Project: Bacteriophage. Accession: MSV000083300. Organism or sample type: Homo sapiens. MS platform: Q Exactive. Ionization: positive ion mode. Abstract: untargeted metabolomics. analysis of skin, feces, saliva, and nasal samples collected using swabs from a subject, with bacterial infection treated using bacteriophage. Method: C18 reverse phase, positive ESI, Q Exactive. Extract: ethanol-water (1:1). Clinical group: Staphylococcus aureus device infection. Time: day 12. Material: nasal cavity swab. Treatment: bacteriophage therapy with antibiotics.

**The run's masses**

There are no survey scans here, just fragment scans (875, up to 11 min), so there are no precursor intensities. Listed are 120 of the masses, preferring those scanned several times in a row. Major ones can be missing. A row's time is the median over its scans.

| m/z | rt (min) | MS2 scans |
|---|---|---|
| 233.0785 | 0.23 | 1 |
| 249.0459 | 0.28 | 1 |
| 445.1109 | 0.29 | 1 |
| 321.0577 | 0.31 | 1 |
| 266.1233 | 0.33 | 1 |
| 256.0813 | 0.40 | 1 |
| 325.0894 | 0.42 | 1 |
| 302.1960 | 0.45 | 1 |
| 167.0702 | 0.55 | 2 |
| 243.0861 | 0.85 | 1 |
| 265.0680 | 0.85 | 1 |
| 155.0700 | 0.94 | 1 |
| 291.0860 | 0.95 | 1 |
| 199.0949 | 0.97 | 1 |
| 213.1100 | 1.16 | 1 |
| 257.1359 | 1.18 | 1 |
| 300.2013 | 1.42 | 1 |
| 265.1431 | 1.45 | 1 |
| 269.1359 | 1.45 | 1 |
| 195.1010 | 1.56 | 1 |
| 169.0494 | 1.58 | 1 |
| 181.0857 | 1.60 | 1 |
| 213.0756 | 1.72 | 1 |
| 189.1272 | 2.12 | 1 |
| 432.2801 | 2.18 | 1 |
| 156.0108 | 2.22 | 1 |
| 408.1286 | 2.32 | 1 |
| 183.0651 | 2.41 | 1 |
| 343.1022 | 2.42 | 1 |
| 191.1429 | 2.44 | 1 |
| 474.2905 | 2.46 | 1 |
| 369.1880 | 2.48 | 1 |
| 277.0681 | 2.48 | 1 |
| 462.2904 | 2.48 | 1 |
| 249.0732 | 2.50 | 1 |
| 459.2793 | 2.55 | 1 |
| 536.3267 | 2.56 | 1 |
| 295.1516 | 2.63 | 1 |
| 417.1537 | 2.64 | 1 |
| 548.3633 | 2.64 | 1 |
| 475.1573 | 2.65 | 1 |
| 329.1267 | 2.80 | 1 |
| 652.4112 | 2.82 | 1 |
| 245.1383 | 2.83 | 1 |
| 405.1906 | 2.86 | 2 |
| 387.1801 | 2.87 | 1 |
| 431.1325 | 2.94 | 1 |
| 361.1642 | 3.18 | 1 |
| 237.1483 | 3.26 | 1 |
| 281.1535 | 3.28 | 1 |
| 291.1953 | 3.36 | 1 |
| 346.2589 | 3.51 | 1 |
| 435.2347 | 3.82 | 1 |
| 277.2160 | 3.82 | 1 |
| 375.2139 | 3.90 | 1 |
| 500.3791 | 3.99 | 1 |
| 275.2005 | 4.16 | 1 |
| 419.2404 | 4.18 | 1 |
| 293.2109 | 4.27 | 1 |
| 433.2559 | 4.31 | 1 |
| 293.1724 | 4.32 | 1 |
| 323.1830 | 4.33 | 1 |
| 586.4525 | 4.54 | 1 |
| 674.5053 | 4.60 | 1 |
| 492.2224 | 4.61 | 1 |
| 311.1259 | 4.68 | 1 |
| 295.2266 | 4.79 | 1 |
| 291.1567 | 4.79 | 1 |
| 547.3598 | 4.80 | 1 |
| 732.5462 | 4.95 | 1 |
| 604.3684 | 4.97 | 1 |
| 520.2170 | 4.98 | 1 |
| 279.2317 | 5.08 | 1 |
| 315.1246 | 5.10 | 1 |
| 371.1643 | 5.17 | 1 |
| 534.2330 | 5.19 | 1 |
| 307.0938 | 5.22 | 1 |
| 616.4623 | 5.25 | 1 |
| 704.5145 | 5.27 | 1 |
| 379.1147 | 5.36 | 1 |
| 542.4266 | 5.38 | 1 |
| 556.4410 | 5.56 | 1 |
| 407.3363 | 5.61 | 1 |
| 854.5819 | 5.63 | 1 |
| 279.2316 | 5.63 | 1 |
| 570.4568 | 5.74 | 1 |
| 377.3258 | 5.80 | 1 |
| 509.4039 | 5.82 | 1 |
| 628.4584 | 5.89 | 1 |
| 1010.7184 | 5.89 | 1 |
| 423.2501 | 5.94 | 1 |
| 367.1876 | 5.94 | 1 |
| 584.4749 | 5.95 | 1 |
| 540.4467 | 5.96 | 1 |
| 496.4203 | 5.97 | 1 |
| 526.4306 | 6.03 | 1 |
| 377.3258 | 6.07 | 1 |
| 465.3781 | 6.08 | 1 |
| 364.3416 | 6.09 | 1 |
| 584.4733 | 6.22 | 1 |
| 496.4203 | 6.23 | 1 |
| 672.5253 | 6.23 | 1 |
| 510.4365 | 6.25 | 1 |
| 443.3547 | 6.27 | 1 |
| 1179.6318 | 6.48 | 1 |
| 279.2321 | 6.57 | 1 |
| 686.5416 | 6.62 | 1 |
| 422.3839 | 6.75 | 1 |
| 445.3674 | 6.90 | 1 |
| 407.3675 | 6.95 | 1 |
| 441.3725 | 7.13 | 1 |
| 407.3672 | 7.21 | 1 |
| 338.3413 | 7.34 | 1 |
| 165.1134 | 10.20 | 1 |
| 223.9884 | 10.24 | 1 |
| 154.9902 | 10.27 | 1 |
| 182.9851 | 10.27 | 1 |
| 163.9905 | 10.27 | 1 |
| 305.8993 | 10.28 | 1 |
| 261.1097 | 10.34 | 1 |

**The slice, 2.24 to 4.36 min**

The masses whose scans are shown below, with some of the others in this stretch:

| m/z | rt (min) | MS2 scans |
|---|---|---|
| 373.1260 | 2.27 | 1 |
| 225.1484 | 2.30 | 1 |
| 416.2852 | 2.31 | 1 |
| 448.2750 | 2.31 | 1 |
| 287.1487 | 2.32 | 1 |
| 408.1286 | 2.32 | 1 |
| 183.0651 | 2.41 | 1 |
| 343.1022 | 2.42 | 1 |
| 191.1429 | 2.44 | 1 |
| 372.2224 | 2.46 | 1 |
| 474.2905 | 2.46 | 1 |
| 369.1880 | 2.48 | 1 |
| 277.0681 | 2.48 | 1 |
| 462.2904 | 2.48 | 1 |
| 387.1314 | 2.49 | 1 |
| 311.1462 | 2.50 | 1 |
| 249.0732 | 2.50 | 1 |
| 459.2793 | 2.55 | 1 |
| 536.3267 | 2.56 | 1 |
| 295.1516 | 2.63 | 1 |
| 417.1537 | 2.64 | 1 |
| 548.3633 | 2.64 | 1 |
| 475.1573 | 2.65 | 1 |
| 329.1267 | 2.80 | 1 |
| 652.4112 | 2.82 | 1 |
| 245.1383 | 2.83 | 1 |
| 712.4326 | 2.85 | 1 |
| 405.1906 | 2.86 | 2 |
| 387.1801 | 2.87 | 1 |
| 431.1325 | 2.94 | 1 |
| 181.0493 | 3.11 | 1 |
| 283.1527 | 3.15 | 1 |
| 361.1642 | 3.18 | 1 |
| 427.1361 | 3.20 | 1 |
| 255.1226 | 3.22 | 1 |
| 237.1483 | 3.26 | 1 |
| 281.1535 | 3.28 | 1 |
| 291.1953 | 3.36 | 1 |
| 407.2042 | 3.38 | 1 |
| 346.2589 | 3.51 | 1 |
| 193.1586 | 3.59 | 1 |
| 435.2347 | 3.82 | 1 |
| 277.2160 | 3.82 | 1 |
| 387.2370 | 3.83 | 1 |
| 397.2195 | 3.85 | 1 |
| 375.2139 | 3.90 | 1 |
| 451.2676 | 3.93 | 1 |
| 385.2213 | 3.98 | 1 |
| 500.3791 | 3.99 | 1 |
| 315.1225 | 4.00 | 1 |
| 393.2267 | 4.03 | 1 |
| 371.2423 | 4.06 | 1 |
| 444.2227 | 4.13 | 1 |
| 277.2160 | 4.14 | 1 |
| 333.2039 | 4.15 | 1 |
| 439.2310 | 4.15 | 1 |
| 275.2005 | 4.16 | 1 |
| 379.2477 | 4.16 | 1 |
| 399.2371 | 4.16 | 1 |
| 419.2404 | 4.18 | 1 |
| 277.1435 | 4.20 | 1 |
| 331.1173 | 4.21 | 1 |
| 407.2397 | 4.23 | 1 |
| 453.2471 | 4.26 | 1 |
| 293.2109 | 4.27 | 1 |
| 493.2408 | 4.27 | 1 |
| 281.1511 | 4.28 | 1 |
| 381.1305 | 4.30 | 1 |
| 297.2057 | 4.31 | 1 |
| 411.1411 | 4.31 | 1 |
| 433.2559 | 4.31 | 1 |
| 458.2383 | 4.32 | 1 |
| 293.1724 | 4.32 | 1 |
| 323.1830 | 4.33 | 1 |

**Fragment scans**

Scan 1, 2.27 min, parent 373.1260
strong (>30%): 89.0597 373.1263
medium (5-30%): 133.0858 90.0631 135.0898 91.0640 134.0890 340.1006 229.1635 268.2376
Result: Low-mass fragments fit 133.0858 C6H13O3+, 89.0597 C4H9O2+. Often a marker: 133.0858 (polyethylene glycol unit), 89.0597 (polyethylene glycol unit); isomers are possible. Ranked ion formulas (unconfirmed): C13H26O10P+, score 0.08. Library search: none.

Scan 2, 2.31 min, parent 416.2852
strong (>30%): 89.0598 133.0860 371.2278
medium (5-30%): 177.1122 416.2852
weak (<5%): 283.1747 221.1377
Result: C18H42NO9+; most likely C18H38O9 as [M+NH4]+. No structure assigned. Class: Organooxygen compounds.
Ranked candidates for C18H38O9 [M+NH4]+:
3,6,9,12,15,18,21,24-octaoxahexacosan-1-ol, CCOCCOCCOCCOCCOCCOCCOCCOCCO: 41%
none of these: 59%
Peaks:
89.0598 C4H9O2+
133.0860 C6H13O3+
177.1122 C8H17O4+
221.1377 C10H21O5+
283.1747 C12H27O7+
371.2278 C16H35O9+ (loss of C2H7N)
416.2852 C18H42NO9+ (precursor)

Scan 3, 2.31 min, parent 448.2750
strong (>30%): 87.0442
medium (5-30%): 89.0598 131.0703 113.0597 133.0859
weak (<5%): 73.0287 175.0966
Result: Tentative composition C18H42NO11+.
Peaks:
73.0287 C3H5O2+
87.0442 C4H7O2+
89.0598 C4H9O2+
113.0597 C6H9O2+
131.0703 C6H11O3+
133.0859 C6H13O3+
175.0966 C8H15O4+

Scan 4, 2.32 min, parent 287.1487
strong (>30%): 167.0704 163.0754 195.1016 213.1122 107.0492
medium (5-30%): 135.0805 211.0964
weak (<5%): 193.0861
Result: [M+H]+ of C14H22O6; best candidate, uncertain: COc1cc(CCCO)cc(OC)c1OC(CO)CO. Class: Benzene and substituted derivatives.
Ranked candidates for C14H22O6 [M+H]+:
COc1cc(CCCO)cc(OC)c1OC(CO)CO: 68%
none of these: 32%
Peaks:
107.0492 C7H7O+
135.0805 C9H11O+
167.0704 C9H11O3+
193.0861 C11H13O3+
195.1016 C11H15O3+ (loss of C3H8O3)
211.0964 C11H15O4+ (loss of C3H8O2)
213.1122 C11H17O4+ (loss of C3H6O2)

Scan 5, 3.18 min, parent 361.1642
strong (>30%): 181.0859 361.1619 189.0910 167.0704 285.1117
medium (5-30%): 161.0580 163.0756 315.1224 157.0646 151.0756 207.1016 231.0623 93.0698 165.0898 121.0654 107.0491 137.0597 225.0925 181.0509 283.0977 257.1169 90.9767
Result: The ion at 181.0859 would be the monomer if this is a proton-bound dimer. Mass differences fit C2H6O to 315.1224. Low-mass fragments fit 167.0704 C9H11O3+, 151.0756 C9H11O2+, 137.0597 C8H9O2+, 107.0491 C7H7O+, 93.0698 C7H9+. Formula: undetermined. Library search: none.

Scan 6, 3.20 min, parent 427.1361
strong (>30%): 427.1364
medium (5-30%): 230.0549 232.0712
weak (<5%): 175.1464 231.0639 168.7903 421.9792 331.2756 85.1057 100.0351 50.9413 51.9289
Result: Tentative composition C21H24NaO8+. A better scan would help confirm this.
Peaks:
230.0549 C11H11NaO4+•
232.0712 C11H13NaO4+•
427.1364 C21H24NaO8+ (precursor)

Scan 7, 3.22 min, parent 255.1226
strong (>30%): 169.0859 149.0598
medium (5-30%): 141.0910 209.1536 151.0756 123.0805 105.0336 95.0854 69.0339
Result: C13H19O5+; most likely C13H18O5 as [M+H]+. No structure assigned.
Peaks:
69.0339 C4H5O+
95.0854 C7H11+
105.0336 C7H5O+
123.0805 C8H11O+
141.0910 C8H13O2+
149.0598 C9H9O2+
151.0756 C9H11O2+
169.0859 C9H13O3+ (loss of C4H6O2)

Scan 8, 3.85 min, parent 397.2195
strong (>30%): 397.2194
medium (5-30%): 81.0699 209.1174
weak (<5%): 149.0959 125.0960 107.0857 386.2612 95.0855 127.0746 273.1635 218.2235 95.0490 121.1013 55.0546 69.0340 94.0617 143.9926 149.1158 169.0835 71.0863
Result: Low-mass fragments fit 149.0959 C10H13O+, 125.0960 C8H13O+, 121.1013 C9H13+, 107.0857 C8H11+, 95.0855 C7H11+, 95.0490 C6H7O+, 81.0699 C6H9+, 69.0340 C4H5O+, 55.0546 C4H7+. Ranked ion formulas (unconfirmed): C19H34NaO7+, score 0.34. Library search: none.

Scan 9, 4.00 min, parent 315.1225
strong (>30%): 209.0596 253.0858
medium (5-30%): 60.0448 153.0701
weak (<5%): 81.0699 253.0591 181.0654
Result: C18H19O5+; most likely C18H18O5 as [M+H]+. No structure assigned. Class: Benzene and substituted derivatives.
Ranked candidates for C18H18O5 [M+H]+:
O=C(OCCOCCO)c1ccc(C(=O)c2ccccc2)cc1 (in silico): 13%
none of these: 87%
Peaks:
81.0699 C6H9+
153.0701 C12H9+
181.0654 C13H9O+
209.0596 C14H9O2+
253.0858 C16H13O3+ (loss of C2H6O2)

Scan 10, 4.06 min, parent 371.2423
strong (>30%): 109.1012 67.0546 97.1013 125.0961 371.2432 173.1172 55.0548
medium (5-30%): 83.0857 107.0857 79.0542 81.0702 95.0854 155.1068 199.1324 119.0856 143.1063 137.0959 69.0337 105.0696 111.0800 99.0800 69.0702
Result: C20H35O6+; most likely C20H34O6 as [M+H]+. No structure assigned.
Peaks:
55.0548 C4H7+
67.0546 C5H7+
69.0337 C4H5O+
69.0702 C5H9+
79.0542 C6H7+
81.0702 C6H9+
83.0857 C6H11+
95.0854 C7H11+
97.1013 C7H13+
99.0800 C6H11O+
105.0696 C8H9+
107.0857 C8H11+
109.1012 C8H13+
111.0800 C7H11O+
119.0856 C9H11+
125.0961 C8H13O+
137.0959 C9H13O+
143.1063 C8H15O2+
155.1068 C9H15O2+
173.1172 C9H17O3+
199.1324 C11H19O3+
371.2432 C20H35O6+ (precursor)

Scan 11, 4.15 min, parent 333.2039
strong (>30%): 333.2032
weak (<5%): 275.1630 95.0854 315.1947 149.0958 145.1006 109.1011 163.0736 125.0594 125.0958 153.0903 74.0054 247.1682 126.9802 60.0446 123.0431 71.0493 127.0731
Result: Tentative composition C18H30NaO4+. A better scan would help confirm this.
Peaks:
71.0493 C4H7O+
95.0854 C7H11+
109.1011 C8H13+
123.0431 C7H7O2+
125.0594 C7H9O2+
125.0958 C8H13O+
127.0731 C5H12NaO2+
145.1006 C11H13+
149.0958 C10H13O+
153.0903 C9H13O2+
163.0736 C8H12NaO2+
333.2032 C18H30NaO4+ (precursor)

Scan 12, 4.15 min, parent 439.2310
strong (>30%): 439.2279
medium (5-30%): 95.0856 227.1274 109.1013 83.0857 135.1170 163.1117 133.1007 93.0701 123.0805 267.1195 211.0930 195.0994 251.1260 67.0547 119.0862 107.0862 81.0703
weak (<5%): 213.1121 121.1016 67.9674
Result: Tentative composition C21H36NaO8+. Another ion of the same compound would help confirm this.
Peaks:
67.0547 C5H7+
81.0703 C6H9+
83.0857 C6H11+
93.0701 C7H9+
95.0856 C7H11+
107.0862 C8H11+
109.1013 C8H13+
119.0862 C9H11+
121.1016 C9H13+
123.0805 C8H11O+
133.1007 C10H13+
135.1170 C10H15+
163.1117 C11H15O+
195.0994 C9H16NaO3+
213.1121 C11H17O4+
227.1274 C12H19O4+
251.1260 C12H20NaO4+
267.1195 C12H20NaO5+
439.2279 C21H36NaO8+ (precursor)

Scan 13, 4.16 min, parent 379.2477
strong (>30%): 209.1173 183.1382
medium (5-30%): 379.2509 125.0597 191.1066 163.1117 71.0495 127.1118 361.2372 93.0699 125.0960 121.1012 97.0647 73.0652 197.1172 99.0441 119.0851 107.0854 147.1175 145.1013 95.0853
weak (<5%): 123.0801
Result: Ion formula C22H35O5+; adduct and structure open.
Peaks:
71.0495 C4H7O+
73.0652 C4H9O+
93.0699 C7H9+
95.0853 C7H11+
97.0647 C6H9O+
99.0441 C5H7O2+
107.0854 C8H11+
119.0851 C9H11+
121.1012 C9H13+
123.0801 C8H11O+
125.0597 C7H9O2+
125.0960 C8H13O+
127.1118 C8H15O+
145.1013 C11H13+
147.1175 C11H15+
163.1117 C11H15O+
183.1382 C11H19O2+
191.1066 C12H15O2+
197.1172 C11H17O3+
209.1173 C12H17O3+
361.2372 C22H33O4+ (loss of H2O)
379.2509 C22H35O5+ (precursor)

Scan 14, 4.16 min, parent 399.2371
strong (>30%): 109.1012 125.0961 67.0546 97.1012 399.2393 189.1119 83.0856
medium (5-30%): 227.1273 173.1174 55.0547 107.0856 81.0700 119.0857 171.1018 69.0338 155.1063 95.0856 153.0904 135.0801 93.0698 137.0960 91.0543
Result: C21H35O7+; most likely C21H34O7 as [M+H]+. No structure assigned.
Peaks:
55.0547 C4H7+
67.0546 C5H7+
69.0338 C4H5O+
81.0700 C6H9+
83.0856 C6H11+
91.0543 C7H7+
93.0698 C7H9+
95.0856 C7H11+
97.1012 C7H13+
107.0856 C8H11+
109.1012 C8H13+
119.0857 C9H11+
125.0961 C8H13O+
135.0801 C9H11O+
137.0960 C9H13O+
153.0904 C9H13O2+
155.1063 C9H15O2+
171.1018 C9H15O3+
173.1174 C9H17O3+
189.1119 C9H17O4+
227.1273 C12H19O4+
399.2393 C21H35O7+ (precursor)

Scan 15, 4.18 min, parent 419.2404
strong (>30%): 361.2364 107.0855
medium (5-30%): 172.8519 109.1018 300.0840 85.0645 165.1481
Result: Low-mass fragments fit 107.0855 C8H11+, 85.0645 C5H9O+. Formula: undetermined. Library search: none.

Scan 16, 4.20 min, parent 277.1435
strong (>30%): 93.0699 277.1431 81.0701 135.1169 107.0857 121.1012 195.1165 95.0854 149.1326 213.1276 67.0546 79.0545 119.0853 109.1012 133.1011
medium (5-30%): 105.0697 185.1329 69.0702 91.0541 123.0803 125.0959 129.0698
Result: Tentative composition C16H21O4+.
Peaks:
67.0546 C5H7+
69.0702 C5H9+
79.0545 C6H7+
81.0701 C6H9+
91.0541 C7H7+
93.0699 C7H9+
95.0854 C7H11+
105.0697 C8H9+
107.0857 C8H11+
109.1012 C8H13+
119.0853 C9H11+
121.1012 C9H13+
123.0803 C8H11O+
125.0959 C8H13O+
129.0698 C10H9+
133.1011 C10H13+
135.1169 C10H15+
149.1326 C11H17+
185.1329 C14H17+ (loss of C2H4O4)
195.1165 C15H15+
213.1276 C15H17O+ (loss of CH2O2 + H2O)
277.1431 C16H21O4+ (precursor)

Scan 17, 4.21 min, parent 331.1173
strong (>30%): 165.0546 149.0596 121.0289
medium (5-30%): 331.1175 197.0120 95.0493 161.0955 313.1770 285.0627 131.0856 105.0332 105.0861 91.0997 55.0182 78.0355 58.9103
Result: Tentative composition C18H19O6+.
Ranked candidates for C18H18O6 [M+H]+:
O=C(OCCOCCOC(=O)c1ccc(O)cc1)c1ccccc1 (in silico): 9%
O=C(OCCOCCOC(=O)c1ccccc1O)c1ccccc1 (in silico): 8%
none of these: 83%
Peaks:
55.0182 C3H3O+
95.0493 C6H7O+
105.0332 C7H5O+
121.0289 C7H5O2+
131.0856 C10H11+
149.0596 C9H9O2+
161.0955 C11H13O+
165.0546 C9H9O3+
331.1175 C18H19O6+ (precursor)

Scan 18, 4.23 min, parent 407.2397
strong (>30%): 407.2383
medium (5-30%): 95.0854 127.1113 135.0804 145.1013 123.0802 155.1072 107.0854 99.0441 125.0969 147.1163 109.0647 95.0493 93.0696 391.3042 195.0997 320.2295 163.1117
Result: Tentative composition C21H36NaO6+. A better scan would help confirm this.
Peaks:
93.0696 C7H9+
95.0493 C6H7O+
95.0854 C7H11+
99.0441 C5H7O2+
107.0854 C8H11+
109.0647 C7H9O+
123.0802 C8H11O+
125.0969 C8H13O+
127.1113 C8H15O+
135.0804 C9H11O+
145.1013 C11H13+
147.1163 C11H15+
155.1072 C9H15O2+
163.1117 C11H15O+
195.0997 C9H16NaO3+
407.2383 C21H36NaO6+ (precursor)

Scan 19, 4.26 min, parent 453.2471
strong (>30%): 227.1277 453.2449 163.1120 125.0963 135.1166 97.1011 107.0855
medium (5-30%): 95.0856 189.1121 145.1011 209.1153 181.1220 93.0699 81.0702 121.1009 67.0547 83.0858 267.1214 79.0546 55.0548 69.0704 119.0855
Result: The ion at 227.1277 would be the monomer if this is a proton-bound dimer. Low-mass fragments fit 163.1120 C11H15O+, 145.1011 C11H13+, 135.1166 C10H15+, 125.0963 C8H13O+, 121.1009 C9H13+, 119.0855 C9H11+, 107.0855 C8H11+, 97.1011 C7H13+, 95.0856 C7H11+, 93.0699 C7H9+, 83.0858 C6H11+, 81.0702 C6H9+, 79.0546 C6H7+, 67.0547 C5H7+. Ranked ion formulas (unconfirmed): C24H37O8+, score 0.38. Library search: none.

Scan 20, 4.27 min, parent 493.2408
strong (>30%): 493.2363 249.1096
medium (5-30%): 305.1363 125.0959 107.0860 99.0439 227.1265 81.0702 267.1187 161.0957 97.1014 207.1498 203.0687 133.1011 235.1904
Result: Low-mass fragments fit 161.0957 C11H13O+, 133.1011 C10H13+, 125.0959 C8H13O+, 99.0439 C5H7O2+, 97.1014 C7H13+, 81.0702 C6H9+. Formula: undetermined. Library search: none.

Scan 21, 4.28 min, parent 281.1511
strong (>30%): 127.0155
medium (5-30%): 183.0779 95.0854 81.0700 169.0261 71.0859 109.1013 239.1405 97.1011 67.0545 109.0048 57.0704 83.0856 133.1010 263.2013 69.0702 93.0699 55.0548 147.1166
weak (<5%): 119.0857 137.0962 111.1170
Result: Tentative composition C17H22NaO2+. Another ion of the same compound would help confirm this.
Peaks:
55.0548 C4H7+
57.0704 C4H9+
67.0545 C5H7+
69.0702 C5H9+
71.0859 C5H11+
81.0700 C6H9+
83.0856 C6H11+
93.0699 C7H9+
95.0854 C7H11+
97.1011 C7H13+
109.1013 C8H13+
111.1170 C8H15+
119.0857 C9H11+
127.0155 C7H4NaO+
133.1010 C10H13+
137.0962 C9H13O+
147.1166 C11H15+
169.0261 C9H6NaO2+
183.0779 C11H12NaO+ (loss of C6H10O)
239.1405 C15H20NaO+ (loss of C2H2O)

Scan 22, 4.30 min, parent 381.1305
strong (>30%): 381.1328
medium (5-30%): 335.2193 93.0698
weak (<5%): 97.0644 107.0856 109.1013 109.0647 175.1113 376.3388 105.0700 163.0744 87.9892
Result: C20H22NaO6+; most likely C20H22O6 as [M+Na]+. No structure assigned. A better scan would help confirm this.
Ranked candidates for C20H22O6 [M+Na]+:
Triptonide, CC(C)C12OC1C1OC13C1(C)CCC4=C(COC4=O)C1CC1OC13C2=O: 37%
CC(C)C12OC1C1OC13C1(C)CCC4=C(C(=O)OC4)C1CC1OC13C2=O: 3%
none of these: 60%
Peaks:
93.0698 C7H9+
97.0644 C6H9O+
105.0700 C8H9+
107.0856 C8H11+
109.0647 C7H9O+
109.1013 C8H13+
163.0744 C10H11O2+
175.1113 C12H15O+
381.1328 C20H22NaO6+ (precursor)

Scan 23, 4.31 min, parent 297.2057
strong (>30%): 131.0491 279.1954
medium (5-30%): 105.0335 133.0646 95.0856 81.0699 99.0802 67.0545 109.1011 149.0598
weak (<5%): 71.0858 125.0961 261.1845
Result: Tentative composition C17H29O4+.
Peaks:
67.0545 C5H7+
71.0858 C5H11+
81.0699 C6H9+
95.0856 C7H11+
99.0802 C6H11O+
105.0335 C7H5O+
109.1011 C8H13+
125.0961 C8H13O+
131.0491 C9H7O+
133.0646 C9H9O+
149.0598 C9H9O2+
261.1845 C17H25O2+ (loss of 2 H2O)
279.1954 C17H27O3+ (loss of H2O)

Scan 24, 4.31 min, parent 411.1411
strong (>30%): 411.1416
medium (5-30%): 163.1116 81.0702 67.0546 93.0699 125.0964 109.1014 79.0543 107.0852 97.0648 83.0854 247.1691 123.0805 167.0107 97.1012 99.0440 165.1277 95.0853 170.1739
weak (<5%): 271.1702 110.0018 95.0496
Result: Tentative composition C21H24NaO7+.
Peaks:
67.0546 C5H7+
79.0543 C6H7+
81.0702 C6H9+
83.0854 C6H11+
93.0699 C7H9+
95.0496 C6H7O+
95.0853 C7H11+
97.0648 C6H9O+
97.1012 C7H13+
99.0440 C5H7O2+
107.0852 C8H11+
109.1014 C8H13+
123.0805 C8H11O+
125.0964 C8H13O+
163.1116 C11H15O+
165.1277 C11H17O+
271.1702 C18H23O2+
411.1416 C21H24NaO7+ (precursor)

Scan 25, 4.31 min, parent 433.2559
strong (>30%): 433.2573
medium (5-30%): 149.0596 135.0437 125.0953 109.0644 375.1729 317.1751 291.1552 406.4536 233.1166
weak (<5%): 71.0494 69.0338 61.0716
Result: Tentative composition C23H38NaO6+. A better scan would help confirm this.
Peaks:
69.0338 C4H5O+
71.0494 C4H7O+
109.0644 C7H9O+
125.0953 C8H13O+
135.0437 C8H7O2+
149.0596 C9H9O2+
233.1166 C14H17O3+
433.2573 C23H38NaO6+ (precursor)

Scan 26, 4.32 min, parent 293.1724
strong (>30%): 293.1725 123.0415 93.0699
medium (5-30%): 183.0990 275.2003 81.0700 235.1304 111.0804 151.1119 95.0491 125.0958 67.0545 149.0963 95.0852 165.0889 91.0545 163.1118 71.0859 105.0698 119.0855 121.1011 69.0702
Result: Tentative composition C15H26NaO4+. This spectrum alone may not be enough to confirm it.
Peaks:
67.0545 C5H7+
69.0702 C5H9+
71.0859 C5H11+
81.0700 C6H9+
91.0545 C7H7+
93.0699 C7H9+
95.0491 C6H7O+
95.0852 C7H11+
105.0698 C8H9+
111.0804 C7H11O+
119.0855 C9H11+
121.1011 C9H13+
123.0415 C5H8NaO2+
125.0958 C8H13O+
149.0963 C10H13O+
151.1119 C10H15O+
163.1118 C11H15O+
165.0889 C8H14NaO2+
183.0990 C8H16NaO3+
235.1304 C12H20NaO3+ (loss of C3H6O)
293.1725 C15H26NaO4+ (precursor)

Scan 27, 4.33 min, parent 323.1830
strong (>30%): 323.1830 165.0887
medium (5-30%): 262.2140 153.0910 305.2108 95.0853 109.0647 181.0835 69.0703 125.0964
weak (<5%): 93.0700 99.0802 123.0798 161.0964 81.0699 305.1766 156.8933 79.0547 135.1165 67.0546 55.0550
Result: Low-mass fragments fit 153.0910 C9H13O2+, 135.1165 C10H15+, 125.0964 C8H13O+, 109.0647 C7H9O+, 99.0802 C6H11O+, 95.0853 C7H11+, 93.0700 C7H9+, 81.0699 C6H9+, 69.0703 C5H9+, 67.0546 C5H7+. Formula: undetermined. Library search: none.

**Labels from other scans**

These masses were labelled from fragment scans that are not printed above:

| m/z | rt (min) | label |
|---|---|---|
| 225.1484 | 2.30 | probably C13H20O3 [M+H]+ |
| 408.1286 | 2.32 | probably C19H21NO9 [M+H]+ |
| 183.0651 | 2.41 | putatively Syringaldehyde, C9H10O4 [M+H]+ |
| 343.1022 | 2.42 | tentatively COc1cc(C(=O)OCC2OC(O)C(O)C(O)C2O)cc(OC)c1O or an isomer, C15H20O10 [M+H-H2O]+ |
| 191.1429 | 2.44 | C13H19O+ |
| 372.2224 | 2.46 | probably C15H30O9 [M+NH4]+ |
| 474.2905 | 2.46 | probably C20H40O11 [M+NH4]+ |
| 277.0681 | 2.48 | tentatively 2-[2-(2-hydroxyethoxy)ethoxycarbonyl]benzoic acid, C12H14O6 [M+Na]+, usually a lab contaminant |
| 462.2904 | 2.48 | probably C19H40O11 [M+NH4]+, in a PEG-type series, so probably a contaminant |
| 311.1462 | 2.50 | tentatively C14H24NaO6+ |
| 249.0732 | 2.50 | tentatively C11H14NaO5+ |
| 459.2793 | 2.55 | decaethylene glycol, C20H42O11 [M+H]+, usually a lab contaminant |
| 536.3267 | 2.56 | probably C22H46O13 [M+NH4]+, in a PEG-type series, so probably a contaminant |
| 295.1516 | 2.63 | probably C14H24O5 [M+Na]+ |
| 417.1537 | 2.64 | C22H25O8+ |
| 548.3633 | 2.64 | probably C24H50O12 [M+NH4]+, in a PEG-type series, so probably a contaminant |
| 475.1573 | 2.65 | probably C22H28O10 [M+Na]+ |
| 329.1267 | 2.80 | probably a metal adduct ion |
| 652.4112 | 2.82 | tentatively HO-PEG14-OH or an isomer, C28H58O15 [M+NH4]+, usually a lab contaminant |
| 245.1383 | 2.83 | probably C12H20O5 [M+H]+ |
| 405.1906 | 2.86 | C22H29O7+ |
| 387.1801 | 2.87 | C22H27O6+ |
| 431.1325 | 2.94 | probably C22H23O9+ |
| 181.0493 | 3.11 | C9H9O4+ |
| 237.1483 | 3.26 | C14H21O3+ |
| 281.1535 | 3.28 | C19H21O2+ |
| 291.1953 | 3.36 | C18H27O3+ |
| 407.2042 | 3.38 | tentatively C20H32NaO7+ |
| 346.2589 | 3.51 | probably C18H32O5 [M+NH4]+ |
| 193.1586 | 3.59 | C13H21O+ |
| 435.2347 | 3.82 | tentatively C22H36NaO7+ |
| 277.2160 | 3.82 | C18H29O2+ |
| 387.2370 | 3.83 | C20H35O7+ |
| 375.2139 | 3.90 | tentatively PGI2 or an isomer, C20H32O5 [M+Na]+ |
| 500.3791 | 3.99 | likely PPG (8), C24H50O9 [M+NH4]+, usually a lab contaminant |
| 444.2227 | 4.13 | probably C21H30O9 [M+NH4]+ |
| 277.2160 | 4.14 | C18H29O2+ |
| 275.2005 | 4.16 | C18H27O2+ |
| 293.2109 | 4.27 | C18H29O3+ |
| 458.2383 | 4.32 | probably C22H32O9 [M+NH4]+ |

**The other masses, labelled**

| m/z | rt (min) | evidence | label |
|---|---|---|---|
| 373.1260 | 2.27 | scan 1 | unknown |
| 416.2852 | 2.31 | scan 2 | probably C18H38O9 [M+NH4]+, in a PEG-type series, so probably a contaminant |
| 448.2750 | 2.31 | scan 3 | tentatively C18H42NO11+, in a PEG-type series, so probably a contaminant |
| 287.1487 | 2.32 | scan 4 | tentatively COc1cc(CCCO)cc(OC)c1OC(CO)CO, C14H22O6 [M+H]+ |
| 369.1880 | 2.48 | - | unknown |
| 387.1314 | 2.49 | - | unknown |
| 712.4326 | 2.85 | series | probably a PEG-type polymer or detergent, one of a series with steps of C2H4O |
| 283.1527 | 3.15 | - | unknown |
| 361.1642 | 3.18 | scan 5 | unknown |
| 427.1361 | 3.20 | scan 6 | tentatively C21H24NaO8+ |
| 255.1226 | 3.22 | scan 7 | probably C13H18O5 [M+H]+ |
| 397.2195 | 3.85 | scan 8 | unknown |
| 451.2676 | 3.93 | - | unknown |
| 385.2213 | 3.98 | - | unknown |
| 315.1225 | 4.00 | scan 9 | probably C18H18O5 [M+H]+ |
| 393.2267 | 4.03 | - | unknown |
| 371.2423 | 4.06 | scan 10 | probably C20H34O6 [M+H]+ |
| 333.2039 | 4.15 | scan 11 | tentatively C18H30NaO4+ |
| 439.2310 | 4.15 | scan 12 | tentatively C21H36NaO8+ |
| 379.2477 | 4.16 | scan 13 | C22H35O5+ |
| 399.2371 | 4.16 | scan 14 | probably C21H34O7 [M+H]+ |
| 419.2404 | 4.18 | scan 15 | unknown |
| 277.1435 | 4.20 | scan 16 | tentatively C16H21O4+ |
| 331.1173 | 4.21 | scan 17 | tentatively C18H19O6+ |
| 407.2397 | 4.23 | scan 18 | tentatively C21H36NaO6+ |
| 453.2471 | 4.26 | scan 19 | unknown |
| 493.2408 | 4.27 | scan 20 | unknown |
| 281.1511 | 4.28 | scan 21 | tentatively C17H22NaO2+ |
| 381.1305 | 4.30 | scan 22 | probably C20H22O6 [M+Na]+ |
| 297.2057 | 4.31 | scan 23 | tentatively C17H29O4+ |
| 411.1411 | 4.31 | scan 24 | tentatively C21H24NaO7+ |
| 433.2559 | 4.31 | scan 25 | tentatively C23H38NaO6+ |
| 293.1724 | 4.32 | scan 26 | tentatively C15H26NaO4+ |
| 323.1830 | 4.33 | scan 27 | unknown |